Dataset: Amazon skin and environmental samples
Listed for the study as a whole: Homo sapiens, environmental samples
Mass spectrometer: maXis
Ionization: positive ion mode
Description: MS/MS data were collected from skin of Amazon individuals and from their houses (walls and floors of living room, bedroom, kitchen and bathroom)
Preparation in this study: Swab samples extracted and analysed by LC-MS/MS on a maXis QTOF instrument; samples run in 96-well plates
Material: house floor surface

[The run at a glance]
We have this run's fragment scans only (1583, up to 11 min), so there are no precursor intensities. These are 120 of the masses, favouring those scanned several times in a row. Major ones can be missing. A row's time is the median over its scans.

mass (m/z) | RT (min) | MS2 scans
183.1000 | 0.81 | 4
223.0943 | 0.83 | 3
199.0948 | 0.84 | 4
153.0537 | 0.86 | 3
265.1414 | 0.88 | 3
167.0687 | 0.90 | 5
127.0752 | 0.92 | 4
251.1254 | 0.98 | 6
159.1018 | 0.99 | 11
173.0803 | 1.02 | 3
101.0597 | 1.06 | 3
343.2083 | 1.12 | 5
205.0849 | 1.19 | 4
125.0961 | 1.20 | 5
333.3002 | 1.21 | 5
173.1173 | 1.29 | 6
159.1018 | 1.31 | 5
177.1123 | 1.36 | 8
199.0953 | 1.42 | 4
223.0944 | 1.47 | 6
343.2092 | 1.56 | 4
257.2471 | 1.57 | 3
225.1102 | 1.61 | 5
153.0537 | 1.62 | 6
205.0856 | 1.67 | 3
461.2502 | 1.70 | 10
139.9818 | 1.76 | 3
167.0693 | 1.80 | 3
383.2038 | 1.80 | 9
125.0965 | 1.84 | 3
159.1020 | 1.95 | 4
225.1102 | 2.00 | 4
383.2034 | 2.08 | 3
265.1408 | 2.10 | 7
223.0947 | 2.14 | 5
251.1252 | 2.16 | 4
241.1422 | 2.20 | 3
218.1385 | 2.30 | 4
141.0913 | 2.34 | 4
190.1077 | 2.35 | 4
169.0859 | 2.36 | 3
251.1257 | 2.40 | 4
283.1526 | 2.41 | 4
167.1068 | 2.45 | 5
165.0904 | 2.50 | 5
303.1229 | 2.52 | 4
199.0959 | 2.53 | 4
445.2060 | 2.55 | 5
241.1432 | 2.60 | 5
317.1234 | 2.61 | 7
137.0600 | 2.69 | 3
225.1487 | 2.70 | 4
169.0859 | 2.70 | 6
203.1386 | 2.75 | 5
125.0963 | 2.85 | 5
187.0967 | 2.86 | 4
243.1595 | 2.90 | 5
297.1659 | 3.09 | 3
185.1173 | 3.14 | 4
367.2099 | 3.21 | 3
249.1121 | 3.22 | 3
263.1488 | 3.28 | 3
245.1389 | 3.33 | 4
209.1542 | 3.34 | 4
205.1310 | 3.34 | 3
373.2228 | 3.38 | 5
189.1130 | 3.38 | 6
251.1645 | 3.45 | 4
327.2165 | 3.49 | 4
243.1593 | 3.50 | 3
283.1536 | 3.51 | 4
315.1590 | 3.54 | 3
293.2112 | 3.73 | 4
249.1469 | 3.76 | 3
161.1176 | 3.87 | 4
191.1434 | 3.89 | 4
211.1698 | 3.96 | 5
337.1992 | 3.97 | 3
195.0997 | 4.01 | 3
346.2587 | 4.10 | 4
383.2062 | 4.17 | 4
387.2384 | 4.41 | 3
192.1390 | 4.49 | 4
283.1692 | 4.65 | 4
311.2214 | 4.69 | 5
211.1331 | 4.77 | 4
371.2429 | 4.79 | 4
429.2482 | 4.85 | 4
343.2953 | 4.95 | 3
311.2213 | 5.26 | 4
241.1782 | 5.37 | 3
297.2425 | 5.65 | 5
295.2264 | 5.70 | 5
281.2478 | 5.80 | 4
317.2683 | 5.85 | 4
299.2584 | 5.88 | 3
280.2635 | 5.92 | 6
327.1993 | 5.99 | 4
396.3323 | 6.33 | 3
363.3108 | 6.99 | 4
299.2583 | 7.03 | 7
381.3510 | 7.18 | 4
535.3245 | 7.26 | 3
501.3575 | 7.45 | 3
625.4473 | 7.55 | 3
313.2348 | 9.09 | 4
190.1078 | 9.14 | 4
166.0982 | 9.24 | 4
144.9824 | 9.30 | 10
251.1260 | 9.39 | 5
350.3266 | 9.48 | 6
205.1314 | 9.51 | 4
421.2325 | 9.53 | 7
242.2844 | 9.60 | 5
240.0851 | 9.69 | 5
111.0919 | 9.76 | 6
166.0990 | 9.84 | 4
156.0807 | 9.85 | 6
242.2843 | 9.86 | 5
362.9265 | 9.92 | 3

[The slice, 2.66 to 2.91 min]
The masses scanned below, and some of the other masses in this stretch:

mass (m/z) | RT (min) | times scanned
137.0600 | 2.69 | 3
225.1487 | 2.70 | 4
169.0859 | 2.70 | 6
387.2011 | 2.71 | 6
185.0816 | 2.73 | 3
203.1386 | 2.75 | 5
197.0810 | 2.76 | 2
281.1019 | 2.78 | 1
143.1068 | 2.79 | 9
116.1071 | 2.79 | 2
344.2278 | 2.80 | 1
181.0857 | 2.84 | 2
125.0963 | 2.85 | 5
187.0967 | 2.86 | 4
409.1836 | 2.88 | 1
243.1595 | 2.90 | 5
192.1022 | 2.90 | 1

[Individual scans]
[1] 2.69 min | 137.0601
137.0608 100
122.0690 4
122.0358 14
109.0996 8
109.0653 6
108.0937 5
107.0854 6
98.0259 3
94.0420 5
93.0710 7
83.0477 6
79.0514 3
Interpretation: Composition C8H9O2+; not identified further.

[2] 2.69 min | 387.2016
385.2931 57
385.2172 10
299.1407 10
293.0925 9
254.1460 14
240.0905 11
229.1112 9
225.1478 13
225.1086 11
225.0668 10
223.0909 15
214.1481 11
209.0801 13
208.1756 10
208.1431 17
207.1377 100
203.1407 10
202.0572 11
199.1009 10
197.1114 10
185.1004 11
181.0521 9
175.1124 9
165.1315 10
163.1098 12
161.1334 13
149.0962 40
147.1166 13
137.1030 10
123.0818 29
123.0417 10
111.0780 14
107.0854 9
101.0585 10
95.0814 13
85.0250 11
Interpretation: Likely formula C19H30O8 ([M+H]+, ion C19H31O8+).

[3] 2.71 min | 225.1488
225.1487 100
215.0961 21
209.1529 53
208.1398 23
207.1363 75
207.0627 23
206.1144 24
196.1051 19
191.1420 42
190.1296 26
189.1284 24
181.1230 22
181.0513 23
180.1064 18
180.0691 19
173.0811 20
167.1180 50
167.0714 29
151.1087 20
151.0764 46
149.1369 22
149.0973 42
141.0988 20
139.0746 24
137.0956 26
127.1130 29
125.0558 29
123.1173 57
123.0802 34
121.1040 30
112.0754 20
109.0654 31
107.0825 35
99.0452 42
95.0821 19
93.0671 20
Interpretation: Composition C13H21O3+; not identified further. A better scan would help confirm this.

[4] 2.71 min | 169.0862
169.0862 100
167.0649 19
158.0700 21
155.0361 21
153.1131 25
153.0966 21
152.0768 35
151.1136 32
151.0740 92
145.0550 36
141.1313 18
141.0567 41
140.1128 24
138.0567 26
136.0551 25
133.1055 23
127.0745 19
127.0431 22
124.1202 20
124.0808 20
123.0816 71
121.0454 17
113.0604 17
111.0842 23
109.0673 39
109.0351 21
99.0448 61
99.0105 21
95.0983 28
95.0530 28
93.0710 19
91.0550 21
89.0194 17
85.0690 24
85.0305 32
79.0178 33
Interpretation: Composition C9H13O3+; not identified further. Possibly formed in the source. Some main peaks are unassigned, so the spectrum may be mixed.

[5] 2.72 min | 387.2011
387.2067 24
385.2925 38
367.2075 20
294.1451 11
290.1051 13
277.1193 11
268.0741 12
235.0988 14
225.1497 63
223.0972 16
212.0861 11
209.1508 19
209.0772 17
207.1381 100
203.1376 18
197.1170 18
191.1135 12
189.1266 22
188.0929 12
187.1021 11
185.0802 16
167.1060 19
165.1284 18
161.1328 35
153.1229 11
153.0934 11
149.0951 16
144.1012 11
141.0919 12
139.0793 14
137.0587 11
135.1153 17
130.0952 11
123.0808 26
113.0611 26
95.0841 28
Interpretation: Likely formula C19H30O8 ([M+H]+, ion C19H31O8+).

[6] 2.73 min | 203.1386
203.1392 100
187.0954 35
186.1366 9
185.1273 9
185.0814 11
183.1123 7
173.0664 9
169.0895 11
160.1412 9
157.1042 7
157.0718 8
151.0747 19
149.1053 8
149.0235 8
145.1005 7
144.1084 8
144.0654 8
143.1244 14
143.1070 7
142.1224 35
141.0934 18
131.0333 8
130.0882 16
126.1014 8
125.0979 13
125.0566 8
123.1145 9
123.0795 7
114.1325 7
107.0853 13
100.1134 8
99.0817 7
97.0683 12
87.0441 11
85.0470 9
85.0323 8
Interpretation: Tentative composition C9H19N2O3+. A better scan would help confirm this.

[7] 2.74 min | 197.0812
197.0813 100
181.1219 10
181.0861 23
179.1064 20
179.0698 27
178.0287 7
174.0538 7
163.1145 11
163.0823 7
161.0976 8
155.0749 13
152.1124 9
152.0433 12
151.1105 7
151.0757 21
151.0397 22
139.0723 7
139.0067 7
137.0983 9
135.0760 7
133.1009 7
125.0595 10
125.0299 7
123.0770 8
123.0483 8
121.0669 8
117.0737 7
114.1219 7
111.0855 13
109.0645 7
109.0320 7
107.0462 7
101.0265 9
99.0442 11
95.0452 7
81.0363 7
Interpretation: Likely formula C10H12O4 ([M+H]+, ion C10H13O4+).

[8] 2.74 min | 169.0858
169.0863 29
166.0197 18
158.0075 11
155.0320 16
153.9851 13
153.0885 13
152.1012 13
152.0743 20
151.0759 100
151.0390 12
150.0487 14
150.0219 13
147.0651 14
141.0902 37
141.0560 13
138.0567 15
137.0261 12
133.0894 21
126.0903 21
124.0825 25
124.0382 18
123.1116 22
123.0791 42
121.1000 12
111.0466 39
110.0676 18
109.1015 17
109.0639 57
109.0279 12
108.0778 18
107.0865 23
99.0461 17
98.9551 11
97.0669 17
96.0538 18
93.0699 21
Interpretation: Composition C9H13O3+; not identified further. Possibly formed in the source.

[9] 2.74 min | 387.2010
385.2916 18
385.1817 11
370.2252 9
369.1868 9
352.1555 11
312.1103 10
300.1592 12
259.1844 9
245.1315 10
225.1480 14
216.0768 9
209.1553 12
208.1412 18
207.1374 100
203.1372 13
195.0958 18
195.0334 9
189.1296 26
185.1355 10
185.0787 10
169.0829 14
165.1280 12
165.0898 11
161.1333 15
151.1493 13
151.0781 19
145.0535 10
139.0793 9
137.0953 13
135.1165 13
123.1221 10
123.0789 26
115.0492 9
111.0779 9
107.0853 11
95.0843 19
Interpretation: Composition C19H31O8+; not identified further. A better scan would help confirm this.

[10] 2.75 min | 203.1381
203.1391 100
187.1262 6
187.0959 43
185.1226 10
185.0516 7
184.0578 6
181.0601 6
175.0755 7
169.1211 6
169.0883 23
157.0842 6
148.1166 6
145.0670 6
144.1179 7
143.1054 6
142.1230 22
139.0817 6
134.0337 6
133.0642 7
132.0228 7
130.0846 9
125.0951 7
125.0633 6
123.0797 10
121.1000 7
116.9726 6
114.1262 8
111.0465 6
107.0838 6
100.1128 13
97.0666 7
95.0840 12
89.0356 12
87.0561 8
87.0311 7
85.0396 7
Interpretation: Tentative composition C9H19N2O3+. A better scan would help confirm this.

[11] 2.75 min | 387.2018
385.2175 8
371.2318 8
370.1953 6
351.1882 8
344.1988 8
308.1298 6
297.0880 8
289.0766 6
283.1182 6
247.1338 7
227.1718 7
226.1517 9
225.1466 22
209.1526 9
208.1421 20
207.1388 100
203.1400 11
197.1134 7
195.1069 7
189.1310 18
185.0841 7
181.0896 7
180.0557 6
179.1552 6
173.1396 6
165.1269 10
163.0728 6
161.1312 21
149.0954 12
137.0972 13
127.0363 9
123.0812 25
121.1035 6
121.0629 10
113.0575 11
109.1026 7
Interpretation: Likely formula C19H30O8 ([M+H]+, ion C19H31O8+). Estimated probability 0.81.
Peaks: 123.0812 = C8H11O+; 137.0972 = C9H13O+; 149.0954 = C10H13O+; 165.1269 = C11H17O+; 207.1388 = C13H19O2+; 209.1526 = C13H21O2+; 283.1182 = C14H19O6+

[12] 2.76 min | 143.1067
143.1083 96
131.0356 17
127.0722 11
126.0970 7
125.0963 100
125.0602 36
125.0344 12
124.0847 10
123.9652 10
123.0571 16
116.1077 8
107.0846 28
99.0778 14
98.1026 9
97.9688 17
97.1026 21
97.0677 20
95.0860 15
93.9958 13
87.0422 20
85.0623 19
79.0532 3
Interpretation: Precursor loses H2O to 125.0963, 2 H2O to 107.0846. Small ions: 95.0860 C7H11+. No confident formula. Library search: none.

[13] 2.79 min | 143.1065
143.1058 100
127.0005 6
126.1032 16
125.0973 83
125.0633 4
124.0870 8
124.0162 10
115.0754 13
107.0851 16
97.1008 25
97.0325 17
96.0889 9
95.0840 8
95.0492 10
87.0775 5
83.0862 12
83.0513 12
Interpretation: Composition C8H15O2+; not identified further. A better scan would help confirm this.

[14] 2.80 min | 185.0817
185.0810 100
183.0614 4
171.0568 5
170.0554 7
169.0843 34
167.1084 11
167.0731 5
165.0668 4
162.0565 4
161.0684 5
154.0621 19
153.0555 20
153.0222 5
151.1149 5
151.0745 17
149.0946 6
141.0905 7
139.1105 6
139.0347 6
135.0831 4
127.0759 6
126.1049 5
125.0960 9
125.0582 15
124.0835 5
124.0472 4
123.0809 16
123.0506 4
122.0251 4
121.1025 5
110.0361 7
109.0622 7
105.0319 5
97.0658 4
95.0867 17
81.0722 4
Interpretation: Composition C9H13O4+; not identified further. A better scan would help confirm this.

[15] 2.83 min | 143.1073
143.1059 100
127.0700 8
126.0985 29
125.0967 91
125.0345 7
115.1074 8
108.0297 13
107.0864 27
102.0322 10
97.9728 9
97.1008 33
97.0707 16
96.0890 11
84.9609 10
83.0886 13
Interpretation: Likely formula C8H14O2 ([M+H]+, ion C8H15O2+). A better scan would help confirm this. Estimated probability 0.77.
Peaks: 97.1008 = C7H13+ loss of CH2O2; 107.0864 = C8H11+ loss of 2 H2O; 125.0967 = C8H13O+ loss of H2O; 143.1059 = precursor
Structure candidates for C8H14O2 [M+H]+, most likely first: 0.21 CCCC1CCCC(=O)O1; 0.11 2,4-dimethyl-5-oxohexanal, CC(=O)C(C)CC(C)C=O; 0.08 Cyclohexylacetic acid, O=C(O)CC1CCCCC1; 0.06 gamma-Octanolactone, CCCCC1CCC(=O)O1; 0.54 something else

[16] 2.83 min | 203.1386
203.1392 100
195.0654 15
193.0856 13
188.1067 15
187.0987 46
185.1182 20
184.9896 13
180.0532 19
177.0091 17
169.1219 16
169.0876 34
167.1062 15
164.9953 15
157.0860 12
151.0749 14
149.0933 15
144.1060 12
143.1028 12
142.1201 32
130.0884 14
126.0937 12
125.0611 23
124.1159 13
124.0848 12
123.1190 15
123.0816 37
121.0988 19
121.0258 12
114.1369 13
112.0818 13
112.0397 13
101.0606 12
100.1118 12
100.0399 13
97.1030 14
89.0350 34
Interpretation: Tentative composition C9H19N2O3+. A better scan would help confirm this. Some main peaks are unassigned, so the spectrum may be mixed.

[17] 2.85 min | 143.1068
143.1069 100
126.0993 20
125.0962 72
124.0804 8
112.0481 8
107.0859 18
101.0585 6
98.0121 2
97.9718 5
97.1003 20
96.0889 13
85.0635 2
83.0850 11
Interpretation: Likely formula C8H14O2 ([M+H]+, ion C8H15O2+). A better scan would help confirm this. Estimated probability 0.92.
Peaks: 83.0850 = C6H11+ loss of C2H4O2; 97.1003 = C7H13+ loss of CH2O2; 107.0859 = C8H11+ loss of 2 H2O; 125.0962 = C8H13O+ loss of H2O; 143.1069 = precursor
Structure candidates for C8H14O2 [M+H]+, most likely first: 0.34 CCCC1CCCC(=O)O1; 0.11 gamma-Octanolactone, CCCCC1CCC(=O)O1; 0.55 something else

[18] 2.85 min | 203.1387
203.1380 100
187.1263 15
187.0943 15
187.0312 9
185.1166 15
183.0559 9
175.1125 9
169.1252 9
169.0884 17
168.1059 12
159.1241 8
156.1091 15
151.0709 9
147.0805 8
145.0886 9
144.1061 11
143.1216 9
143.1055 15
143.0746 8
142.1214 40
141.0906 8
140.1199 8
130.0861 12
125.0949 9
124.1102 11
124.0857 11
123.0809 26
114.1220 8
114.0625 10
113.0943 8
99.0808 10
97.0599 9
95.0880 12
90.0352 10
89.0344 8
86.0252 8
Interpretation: Tentative composition C9H19N2O3+.

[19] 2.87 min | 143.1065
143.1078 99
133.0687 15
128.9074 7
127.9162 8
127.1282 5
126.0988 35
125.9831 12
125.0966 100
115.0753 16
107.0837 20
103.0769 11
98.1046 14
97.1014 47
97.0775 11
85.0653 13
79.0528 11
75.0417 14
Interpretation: Likely formula C8H14O2 ([M+H]+, ion C8H15O2+). A better scan would help confirm this. Estimated probability 0.92.
Peaks: 85.0653 = C5H9O+ loss of C3H6O; 97.1014 = C7H13+ loss of CH2O2; 115.0753 = C6H11O2+ loss of C2H4; 125.0966 = C8H13O+ loss of H2O; 143.1078 = precursor
Structure candidates for C8H14O2 [M+H]+, most likely first: 0.09 gamma-Octanolactone, CCCCC1CCC(=O)O1; 0.04 3,6-Octanedione, CCC(=O)CCC(=O)CC; 0.03 6-methylheptane-2,5-dione, CC(=O)CCC(=O)C(C)C; 0.03 3-methylheptane-2,6-dione, CC(=O)CCC(C)C(C)=O; 0.03 2,5-Octanedione, CCCC(=O)CCC(C)=O; 0.78 something else

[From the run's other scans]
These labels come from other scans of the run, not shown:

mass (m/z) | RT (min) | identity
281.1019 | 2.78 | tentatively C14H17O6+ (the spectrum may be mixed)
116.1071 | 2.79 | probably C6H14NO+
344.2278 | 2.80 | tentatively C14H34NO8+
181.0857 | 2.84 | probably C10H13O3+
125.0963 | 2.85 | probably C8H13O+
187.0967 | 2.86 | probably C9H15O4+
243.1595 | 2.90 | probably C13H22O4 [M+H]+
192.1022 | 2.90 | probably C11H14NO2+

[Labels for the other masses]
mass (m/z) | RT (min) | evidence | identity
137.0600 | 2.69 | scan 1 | probably C8H9O2+
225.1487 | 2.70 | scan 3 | probably C13H21O3+
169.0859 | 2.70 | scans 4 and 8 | probably C9H13O3+ (the spectrum may be mixed)
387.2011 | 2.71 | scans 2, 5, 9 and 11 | probably C19H30O8 [M+H]+
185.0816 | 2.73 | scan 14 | probably C9H13O4+
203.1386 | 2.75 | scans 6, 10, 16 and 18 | tentatively C9H19N2O3+
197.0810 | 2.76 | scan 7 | probably C10H12O4 [M+H]+
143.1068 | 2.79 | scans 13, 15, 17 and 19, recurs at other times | probably C8H14O2 [M+H]+ (perhaps background, or a peak's tail)
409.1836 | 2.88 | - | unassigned